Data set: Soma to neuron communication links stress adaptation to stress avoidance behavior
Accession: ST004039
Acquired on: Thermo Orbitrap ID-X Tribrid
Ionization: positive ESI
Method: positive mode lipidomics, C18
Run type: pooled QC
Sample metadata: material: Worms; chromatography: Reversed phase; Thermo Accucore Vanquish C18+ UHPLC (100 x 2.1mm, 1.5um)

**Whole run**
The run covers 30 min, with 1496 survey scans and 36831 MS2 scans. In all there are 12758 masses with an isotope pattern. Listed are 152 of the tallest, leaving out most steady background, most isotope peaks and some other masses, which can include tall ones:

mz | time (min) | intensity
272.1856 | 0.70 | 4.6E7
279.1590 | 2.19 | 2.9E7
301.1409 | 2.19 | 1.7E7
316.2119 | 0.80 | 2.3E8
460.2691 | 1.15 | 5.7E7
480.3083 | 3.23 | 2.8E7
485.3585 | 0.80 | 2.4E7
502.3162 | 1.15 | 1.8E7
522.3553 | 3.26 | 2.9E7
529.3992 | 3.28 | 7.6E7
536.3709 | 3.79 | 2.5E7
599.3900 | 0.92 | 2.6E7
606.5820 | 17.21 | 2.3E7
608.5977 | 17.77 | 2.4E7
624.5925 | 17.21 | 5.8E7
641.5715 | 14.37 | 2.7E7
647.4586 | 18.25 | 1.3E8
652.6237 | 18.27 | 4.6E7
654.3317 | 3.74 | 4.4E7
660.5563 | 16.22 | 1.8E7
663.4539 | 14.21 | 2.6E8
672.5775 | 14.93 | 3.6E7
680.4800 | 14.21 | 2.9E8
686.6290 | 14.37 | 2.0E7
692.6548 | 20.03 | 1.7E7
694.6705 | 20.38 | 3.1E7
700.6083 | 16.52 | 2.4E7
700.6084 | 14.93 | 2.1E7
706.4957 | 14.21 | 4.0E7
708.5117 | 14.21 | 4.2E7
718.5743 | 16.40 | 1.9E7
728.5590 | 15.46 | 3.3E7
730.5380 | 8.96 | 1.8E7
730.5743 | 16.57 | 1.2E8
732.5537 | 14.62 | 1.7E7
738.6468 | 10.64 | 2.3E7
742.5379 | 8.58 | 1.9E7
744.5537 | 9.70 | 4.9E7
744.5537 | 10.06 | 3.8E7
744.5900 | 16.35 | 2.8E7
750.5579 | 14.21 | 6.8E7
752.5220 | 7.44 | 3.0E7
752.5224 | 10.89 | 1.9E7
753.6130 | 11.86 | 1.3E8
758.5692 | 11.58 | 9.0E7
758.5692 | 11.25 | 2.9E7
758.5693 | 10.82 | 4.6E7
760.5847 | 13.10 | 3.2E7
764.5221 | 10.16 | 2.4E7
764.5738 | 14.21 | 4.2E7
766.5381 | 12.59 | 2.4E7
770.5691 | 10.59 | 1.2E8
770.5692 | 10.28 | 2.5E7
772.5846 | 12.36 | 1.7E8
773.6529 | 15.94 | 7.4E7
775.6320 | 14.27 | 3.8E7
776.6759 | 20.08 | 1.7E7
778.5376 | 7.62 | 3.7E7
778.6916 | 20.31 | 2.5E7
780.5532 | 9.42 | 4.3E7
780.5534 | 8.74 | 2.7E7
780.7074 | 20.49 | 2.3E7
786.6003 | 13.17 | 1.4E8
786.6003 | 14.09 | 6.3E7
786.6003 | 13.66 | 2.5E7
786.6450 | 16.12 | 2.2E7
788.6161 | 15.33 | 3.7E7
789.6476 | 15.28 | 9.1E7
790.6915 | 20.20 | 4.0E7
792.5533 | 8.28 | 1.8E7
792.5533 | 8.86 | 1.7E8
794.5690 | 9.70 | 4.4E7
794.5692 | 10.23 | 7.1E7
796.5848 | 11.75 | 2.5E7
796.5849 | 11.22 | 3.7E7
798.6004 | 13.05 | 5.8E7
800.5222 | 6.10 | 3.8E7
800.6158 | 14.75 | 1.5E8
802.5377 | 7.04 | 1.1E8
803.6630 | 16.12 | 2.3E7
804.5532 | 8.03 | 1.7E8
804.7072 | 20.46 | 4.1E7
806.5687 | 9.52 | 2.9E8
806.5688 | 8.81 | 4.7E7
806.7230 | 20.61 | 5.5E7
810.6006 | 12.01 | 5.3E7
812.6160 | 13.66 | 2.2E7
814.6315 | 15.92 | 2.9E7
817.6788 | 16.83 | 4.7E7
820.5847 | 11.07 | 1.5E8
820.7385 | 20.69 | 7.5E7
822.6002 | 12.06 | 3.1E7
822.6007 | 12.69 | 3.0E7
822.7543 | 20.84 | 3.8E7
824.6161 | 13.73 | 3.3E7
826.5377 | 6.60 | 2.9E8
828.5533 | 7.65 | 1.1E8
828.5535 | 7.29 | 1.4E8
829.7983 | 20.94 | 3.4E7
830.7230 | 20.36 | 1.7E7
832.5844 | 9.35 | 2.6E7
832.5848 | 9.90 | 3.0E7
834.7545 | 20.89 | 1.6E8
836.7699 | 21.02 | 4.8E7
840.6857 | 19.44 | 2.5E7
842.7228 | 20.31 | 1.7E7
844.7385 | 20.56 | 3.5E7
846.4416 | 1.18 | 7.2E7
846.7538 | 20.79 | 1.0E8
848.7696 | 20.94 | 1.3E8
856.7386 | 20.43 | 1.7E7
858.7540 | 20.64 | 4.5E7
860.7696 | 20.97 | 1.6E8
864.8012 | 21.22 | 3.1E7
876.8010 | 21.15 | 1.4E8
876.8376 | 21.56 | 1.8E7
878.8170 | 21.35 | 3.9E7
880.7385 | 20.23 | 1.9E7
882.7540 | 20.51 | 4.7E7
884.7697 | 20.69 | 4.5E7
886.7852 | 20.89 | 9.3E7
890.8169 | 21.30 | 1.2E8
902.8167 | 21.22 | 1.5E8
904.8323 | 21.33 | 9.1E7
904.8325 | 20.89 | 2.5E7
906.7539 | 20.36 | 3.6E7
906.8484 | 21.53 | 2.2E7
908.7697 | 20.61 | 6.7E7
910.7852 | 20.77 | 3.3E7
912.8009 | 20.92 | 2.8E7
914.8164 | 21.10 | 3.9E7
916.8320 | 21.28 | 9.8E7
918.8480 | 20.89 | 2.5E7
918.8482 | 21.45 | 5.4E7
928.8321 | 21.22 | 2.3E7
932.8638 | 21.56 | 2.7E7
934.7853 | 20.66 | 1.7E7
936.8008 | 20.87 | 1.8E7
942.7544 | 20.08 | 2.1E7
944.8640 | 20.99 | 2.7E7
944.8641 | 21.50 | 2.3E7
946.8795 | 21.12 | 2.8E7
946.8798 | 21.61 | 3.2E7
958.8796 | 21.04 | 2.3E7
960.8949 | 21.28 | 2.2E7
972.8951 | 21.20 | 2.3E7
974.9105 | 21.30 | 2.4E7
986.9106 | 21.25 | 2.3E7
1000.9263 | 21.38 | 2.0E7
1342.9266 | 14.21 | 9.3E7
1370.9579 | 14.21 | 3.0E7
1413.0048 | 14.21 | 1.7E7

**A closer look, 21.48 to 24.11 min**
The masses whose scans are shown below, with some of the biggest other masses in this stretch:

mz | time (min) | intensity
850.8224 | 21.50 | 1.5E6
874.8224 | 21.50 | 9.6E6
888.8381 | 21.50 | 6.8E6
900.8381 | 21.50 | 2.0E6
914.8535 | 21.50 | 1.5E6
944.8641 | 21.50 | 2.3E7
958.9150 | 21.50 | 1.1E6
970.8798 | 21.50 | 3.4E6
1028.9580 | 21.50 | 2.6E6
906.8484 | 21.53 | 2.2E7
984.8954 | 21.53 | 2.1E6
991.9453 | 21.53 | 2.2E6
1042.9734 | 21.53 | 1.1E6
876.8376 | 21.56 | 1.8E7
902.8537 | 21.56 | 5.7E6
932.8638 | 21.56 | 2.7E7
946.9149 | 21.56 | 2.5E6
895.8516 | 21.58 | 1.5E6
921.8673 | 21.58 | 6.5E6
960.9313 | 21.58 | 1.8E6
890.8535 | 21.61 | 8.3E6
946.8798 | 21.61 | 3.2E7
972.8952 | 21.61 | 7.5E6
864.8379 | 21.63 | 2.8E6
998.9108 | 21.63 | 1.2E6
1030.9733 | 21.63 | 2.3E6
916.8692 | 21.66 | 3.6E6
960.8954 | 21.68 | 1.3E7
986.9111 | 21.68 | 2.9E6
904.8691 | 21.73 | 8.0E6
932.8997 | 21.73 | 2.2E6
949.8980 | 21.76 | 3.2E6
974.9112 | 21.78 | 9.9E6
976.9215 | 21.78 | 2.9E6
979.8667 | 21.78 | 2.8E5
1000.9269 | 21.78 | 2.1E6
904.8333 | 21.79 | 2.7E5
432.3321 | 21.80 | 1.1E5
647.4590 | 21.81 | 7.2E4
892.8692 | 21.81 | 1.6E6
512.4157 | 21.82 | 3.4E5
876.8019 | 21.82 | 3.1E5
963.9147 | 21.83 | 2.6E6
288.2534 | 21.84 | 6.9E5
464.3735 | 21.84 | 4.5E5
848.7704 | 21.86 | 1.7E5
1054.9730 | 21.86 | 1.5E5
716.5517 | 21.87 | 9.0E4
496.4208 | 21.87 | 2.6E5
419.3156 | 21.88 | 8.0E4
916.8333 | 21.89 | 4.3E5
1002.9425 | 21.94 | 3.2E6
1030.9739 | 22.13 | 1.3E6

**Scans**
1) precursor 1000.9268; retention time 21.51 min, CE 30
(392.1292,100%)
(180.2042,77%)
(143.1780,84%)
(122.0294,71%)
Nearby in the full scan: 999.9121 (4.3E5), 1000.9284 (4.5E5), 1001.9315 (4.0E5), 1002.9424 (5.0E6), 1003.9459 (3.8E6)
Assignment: Tentative composition C64H122NO6+.

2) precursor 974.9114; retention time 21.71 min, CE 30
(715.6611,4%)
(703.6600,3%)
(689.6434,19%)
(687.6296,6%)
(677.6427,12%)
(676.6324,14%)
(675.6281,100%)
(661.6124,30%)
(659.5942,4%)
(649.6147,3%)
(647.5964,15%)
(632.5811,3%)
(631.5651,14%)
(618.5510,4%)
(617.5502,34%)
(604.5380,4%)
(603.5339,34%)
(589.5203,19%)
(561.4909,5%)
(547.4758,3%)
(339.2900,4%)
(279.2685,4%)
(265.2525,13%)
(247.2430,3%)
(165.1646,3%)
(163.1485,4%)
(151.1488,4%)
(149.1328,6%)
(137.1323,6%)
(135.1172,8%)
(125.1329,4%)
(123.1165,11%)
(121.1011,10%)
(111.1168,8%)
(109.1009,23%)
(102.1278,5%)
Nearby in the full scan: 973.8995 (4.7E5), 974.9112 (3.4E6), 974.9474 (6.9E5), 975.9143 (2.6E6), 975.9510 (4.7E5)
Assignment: Level 3: TG 59:2 | C62H116O6 | [M+NH4]+.
Peak assignments:
  102.1278 = C6H16N+
  109.1009 = C8H13+
  111.1168 = C8H15+
  121.1011 = C9H13+
  123.1165 = C9H15+
  135.1172 = C10H15+
  137.1323 = C10H17+
  149.1328 = C11H17+
  151.1488 = C11H19+
  265.2525 = C18H33O+
  279.2685 = C19H35O+
  603.5339 = C39H71O4+
  617.5502 = C40H73O4+
  631.5651 = C41H75O4+
  647.5964 = C42H79O4+
  661.6124 = C43H81O4+
  675.6281 = C44H83O4+
  677.6427 = C44H85O4+
  689.6434 = C45H85O4+

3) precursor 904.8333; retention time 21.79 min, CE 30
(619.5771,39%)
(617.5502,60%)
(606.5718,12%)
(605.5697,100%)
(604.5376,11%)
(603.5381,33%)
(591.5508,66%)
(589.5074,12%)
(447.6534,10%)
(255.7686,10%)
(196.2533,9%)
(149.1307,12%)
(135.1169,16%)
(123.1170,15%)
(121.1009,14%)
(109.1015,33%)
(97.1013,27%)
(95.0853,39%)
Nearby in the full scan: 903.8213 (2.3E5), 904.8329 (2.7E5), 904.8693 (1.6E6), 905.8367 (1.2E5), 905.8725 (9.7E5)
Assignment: Tentative composition C57H110NO6+. The spectrum may be mixed.

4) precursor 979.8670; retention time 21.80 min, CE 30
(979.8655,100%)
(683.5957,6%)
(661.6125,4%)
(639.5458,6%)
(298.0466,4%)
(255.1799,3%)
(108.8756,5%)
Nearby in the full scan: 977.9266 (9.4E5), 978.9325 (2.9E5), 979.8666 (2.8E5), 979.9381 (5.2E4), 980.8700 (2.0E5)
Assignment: Comes out with scan 2, and together they fit one molecule, C62H116O6, as [M+NH4]+ there and [M+Na]+ here. So this ion is probably C62H116NaO6+.

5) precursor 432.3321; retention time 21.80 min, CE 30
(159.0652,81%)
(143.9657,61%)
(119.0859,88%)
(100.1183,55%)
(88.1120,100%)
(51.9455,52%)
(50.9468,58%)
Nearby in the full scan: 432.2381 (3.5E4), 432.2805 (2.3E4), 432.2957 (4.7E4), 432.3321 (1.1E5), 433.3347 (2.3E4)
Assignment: The ion is C23H46NO6+. This scan alone may not settle the call. (p = 0.96).
Peak assignments:
  119.0859 = C9H11+
  159.0652 = C7H11O4+

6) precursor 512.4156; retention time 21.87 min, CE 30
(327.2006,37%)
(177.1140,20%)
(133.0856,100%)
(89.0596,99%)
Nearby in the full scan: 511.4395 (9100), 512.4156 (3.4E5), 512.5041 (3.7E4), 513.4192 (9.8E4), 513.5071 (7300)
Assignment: The ion is C26H58NO8+. (p = 0.99).
Peak assignments:
  89.0596 = C4H9O2+
  133.0856 = C6H13O3+
  177.1140 = C11H15NO+•
  327.2006 = C14H31O8+ (loss of C12H27N)

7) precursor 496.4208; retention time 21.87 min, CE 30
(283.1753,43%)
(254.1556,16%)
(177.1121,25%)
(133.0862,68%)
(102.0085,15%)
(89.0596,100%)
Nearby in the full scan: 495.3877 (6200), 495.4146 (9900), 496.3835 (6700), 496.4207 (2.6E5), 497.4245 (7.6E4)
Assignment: Likely formula C26H54O7 ([M+NH4]+, ion C26H58NO7+). (p = 0.90). Class: Organooxygen compounds.
Peak assignments:
  283.1753 = C12H27O7+

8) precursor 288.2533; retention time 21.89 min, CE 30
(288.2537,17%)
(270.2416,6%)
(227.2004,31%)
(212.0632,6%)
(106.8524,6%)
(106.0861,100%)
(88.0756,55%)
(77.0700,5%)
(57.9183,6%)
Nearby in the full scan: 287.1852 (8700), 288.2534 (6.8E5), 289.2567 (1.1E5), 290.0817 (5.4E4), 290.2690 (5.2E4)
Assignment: [M+H]+ of C16H33NO3: Lauryl diethanolamide, CCCCCCCCCCCC(=O)N(CCO)CCO, or an isomer much like it. (p = 0.99).
Peak assignments:
  88.0756 = C4H10NO+
  106.0861 = C4H12NO2+ (loss of C12H22O)
  227.2004 = C14H27O2+ (loss of C2H7NO)
  270.2416 = C16H32NO2+ (loss of H2O)
  288.2537 = precursor
Candidates for C16H33NO3 [M+H]+, with the chance of each:
  Lauryl diethanolamide, CCCCCCCCCCCC(=O)N(CCO)CCO, p=16%
  none of these, p=84%

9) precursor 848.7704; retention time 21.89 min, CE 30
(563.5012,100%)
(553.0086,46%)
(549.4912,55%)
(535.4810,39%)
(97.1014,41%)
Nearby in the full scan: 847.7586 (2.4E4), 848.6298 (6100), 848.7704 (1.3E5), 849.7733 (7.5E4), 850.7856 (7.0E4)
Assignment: Tentative composition C53H102NO6+.
Peak assignments:
  97.1014 = C7H13+
  563.5012 = C36H67O4+

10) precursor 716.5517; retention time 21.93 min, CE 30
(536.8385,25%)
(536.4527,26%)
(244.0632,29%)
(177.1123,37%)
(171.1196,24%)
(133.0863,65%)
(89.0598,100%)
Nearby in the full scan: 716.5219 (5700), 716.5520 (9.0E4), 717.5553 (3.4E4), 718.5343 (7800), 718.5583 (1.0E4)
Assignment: The ion is C36H78NO12+. (p = 0.94).
Peak assignments:
  89.0598 = C4H9O2+
  133.0863 = C6H13O3+
  177.1123 = C8H17O4+
  536.4527 = C29H62NO7+ (loss of C7H16O5)

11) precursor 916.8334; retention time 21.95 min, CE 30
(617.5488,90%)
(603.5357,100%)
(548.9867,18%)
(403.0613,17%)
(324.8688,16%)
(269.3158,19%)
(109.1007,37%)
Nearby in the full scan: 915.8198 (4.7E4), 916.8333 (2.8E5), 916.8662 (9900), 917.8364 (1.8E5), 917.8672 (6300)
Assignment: triacylglycerol; TG 55:3; C58H106O6; [M+NH4]+. Only the total of carbons and double bonds is known.
Peak assignments:
  109.1007 = C8H13+
  617.5488 = C40H73O4+

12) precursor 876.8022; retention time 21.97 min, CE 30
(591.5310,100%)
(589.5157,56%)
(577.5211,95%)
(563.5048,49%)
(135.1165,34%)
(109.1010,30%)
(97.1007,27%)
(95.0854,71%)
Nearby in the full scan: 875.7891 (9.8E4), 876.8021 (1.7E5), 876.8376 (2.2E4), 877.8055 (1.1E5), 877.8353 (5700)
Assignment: Lipid: TG 52:2 (C55H102O6, [M+NH4]+). Only the total of carbons and double bonds is known.
Peak assignments:
  95.0854 = C7H11+
  97.1007 = C7H13+
  109.1010 = C8H13+
  135.1165 = C10H15+

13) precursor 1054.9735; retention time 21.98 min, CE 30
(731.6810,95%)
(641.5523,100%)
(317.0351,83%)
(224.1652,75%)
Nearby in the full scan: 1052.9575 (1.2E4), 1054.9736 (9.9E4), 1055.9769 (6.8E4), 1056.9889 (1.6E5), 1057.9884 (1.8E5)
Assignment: Tentative composition C68H128NO6+.

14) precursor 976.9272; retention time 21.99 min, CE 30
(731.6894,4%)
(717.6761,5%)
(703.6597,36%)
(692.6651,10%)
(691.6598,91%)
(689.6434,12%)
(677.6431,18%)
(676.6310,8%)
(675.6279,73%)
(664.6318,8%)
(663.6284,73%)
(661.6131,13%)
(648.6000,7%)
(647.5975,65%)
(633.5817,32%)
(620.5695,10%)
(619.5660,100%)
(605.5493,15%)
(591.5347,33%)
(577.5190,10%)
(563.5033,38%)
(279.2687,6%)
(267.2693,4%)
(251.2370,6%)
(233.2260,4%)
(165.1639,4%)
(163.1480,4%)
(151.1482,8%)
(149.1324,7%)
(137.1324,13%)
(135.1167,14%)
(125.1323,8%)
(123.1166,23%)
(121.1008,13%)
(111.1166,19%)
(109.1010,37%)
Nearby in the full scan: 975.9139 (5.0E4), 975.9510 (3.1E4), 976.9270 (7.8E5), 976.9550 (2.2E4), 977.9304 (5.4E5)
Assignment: Level 3: TG 59:1 | C62H118O6 | [M+NH4]+. Only the total of carbons and double bonds is known.
Peak assignments:
  109.1010 = C8H13+
  111.1166 = C8H15+
  121.1008 = C9H13+
  123.1166 = C9H15+
  125.1323 = C9H17+
  135.1167 = C10H15+
  137.1324 = C10H17+
  149.1324 = C11H17+
  151.1482 = C11H19+
  163.1480 = C12H19+
  165.1639 = C12H21+
  233.2260 = C17H29+
  251.2370 = C17H31O+
  279.2687 = C19H35O+
  563.5033 = C36H67O4+
  577.5190 = C37H69O4+
  591.5347 = C38H71O4+
  605.5493 = C39H73O4+
  619.5660 = C40H75O4+
  633.5817 = C41H77O4+
  647.5975 = C42H79O4+
  661.6131 = C43H81O4+
  663.6284 = C43H83O4+
  675.6279 = C44H83O4+
  677.6431 = C44H85O4+
  689.6434 = C45H85O4+
  691.6598 = C45H87O4+
  703.6597 = C46H87O4+
  717.6761 = C47H89O4+
  731.6894 = C48H91O4+

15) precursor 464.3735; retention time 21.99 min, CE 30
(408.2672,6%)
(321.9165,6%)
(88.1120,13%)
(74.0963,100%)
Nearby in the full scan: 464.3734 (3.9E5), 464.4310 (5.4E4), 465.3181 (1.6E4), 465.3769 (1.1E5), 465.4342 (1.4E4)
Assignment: The ion is C28H50NO4+. (p = 0.92).
Peak assignments:
  74.0963 = C4H12N+
  88.1120 = C5H14N+

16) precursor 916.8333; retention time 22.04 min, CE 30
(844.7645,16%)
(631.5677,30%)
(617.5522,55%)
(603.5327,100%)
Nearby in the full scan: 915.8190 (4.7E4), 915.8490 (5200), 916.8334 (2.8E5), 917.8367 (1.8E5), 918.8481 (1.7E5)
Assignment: Tentative composition C58H110NO6+.
Peak assignments:
  603.5327 = C39H71O4+
  844.7645 = C58H100O3+•

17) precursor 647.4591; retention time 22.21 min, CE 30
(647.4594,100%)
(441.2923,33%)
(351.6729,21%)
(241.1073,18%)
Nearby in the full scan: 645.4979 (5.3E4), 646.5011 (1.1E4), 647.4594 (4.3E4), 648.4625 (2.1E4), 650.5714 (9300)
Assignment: [M+H]+ of C42H63O3P; best candidate, uncertain: Irgafos 168, CC(C)(C)c1ccc(OP(Oc2ccc(C(C)(C)C)cc2C(C)(C)C)Oc2ccc(C(C)(C)C)cc2C(C)(C)C)c(C(C)(C)C)c1.

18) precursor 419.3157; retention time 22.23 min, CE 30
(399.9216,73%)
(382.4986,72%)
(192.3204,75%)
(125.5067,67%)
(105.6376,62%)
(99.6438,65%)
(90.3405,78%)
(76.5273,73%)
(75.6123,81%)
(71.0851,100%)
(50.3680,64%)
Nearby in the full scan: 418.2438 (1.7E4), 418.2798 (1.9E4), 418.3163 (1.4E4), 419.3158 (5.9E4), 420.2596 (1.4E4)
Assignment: Tentative composition C26H43O4+. This scan alone may not settle the call. Much of the strong signal is not assigned to this ion.

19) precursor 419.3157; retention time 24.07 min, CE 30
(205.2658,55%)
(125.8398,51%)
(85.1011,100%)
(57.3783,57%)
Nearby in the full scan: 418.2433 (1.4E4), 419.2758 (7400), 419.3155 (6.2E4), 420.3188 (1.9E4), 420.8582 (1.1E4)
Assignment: The ion is C26H43O4+. This scan alone may not settle the call. Much of the strong signal is not assigned to this ion.

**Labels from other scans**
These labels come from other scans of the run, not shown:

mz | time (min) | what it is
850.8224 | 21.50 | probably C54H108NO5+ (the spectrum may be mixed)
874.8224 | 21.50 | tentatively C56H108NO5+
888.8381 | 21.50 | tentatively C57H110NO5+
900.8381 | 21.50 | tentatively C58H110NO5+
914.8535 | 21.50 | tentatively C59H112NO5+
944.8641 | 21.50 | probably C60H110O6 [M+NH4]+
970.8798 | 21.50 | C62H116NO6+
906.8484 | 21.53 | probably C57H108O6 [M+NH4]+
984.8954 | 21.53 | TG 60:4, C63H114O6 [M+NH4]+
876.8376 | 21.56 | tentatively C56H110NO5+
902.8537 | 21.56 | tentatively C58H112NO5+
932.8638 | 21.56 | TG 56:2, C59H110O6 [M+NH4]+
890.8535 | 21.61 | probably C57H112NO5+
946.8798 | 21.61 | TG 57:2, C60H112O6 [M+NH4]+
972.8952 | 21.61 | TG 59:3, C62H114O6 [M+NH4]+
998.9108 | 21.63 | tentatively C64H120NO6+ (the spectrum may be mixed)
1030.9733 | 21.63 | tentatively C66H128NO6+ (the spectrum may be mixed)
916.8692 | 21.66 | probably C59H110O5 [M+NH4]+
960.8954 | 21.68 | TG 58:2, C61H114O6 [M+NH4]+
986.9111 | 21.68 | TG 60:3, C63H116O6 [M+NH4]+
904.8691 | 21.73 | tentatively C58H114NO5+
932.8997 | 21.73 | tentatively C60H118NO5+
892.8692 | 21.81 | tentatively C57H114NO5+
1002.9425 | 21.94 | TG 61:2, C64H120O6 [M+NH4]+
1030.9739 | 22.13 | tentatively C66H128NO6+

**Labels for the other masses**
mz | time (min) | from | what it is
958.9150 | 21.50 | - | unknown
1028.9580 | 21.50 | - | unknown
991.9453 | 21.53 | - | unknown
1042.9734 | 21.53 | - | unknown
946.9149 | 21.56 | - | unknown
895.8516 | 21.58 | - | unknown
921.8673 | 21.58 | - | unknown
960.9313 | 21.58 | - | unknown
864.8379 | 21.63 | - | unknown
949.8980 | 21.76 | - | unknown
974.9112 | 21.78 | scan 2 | TG 59:2, C62H116O6 [M+NH4]+
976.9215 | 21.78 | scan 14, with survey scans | probably an isotope peak of 974.9112, and not the ion that its scan alone suggests
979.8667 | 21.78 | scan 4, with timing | probably [M+Na]+ of the molecule that gives 974.9112 (TG 59:2)
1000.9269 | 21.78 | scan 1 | tentatively C64H122NO6+
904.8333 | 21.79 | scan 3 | tentatively C57H110NO6+ (the spectrum may be mixed)
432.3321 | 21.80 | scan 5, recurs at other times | probably C23H46NO6+ (perhaps background, or a peak's tail)
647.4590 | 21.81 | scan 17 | tentatively Irgafos 168, C42H63O3P [M+H]+, usually a lab contaminant
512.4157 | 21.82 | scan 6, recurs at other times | C26H58NO8+ (perhaps background, or a peak's tail)
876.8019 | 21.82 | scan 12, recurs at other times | TG 52:2, C55H102O6 [M+NH4]+ (perhaps background, or a peak's tail)
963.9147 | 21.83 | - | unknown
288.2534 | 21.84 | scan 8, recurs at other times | Lauryl diethanolamide or an isomer, C16H33NO3 [M+H]+, usually a lab contaminant (perhaps background, or a peak's tail)
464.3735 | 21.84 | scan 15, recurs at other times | C28H50NO4+ (perhaps background, or a peak's tail)
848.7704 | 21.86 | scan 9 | tentatively C53H102NO6+
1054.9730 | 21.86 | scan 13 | tentatively C68H128NO6+
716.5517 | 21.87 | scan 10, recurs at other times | C36H78NO12+ (perhaps background, or a peak's tail)
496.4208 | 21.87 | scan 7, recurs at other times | probably C26H54O7 [M+NH4]+ (perhaps background, or a peak's tail)
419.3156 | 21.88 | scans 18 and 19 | tentatively C26H43O4+ (the spectrum may be mixed)
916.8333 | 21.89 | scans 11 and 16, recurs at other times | TG 55:3, C58H106O6 [M+NH4]+ (perhaps background, or a peak's tail)

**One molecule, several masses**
- At 21.78 min, 2 masses probably come from one molecule, TG 59:2 (C62H116O6): 974.9112 [M+NH4]+ and 979.8667 [M+Na]+.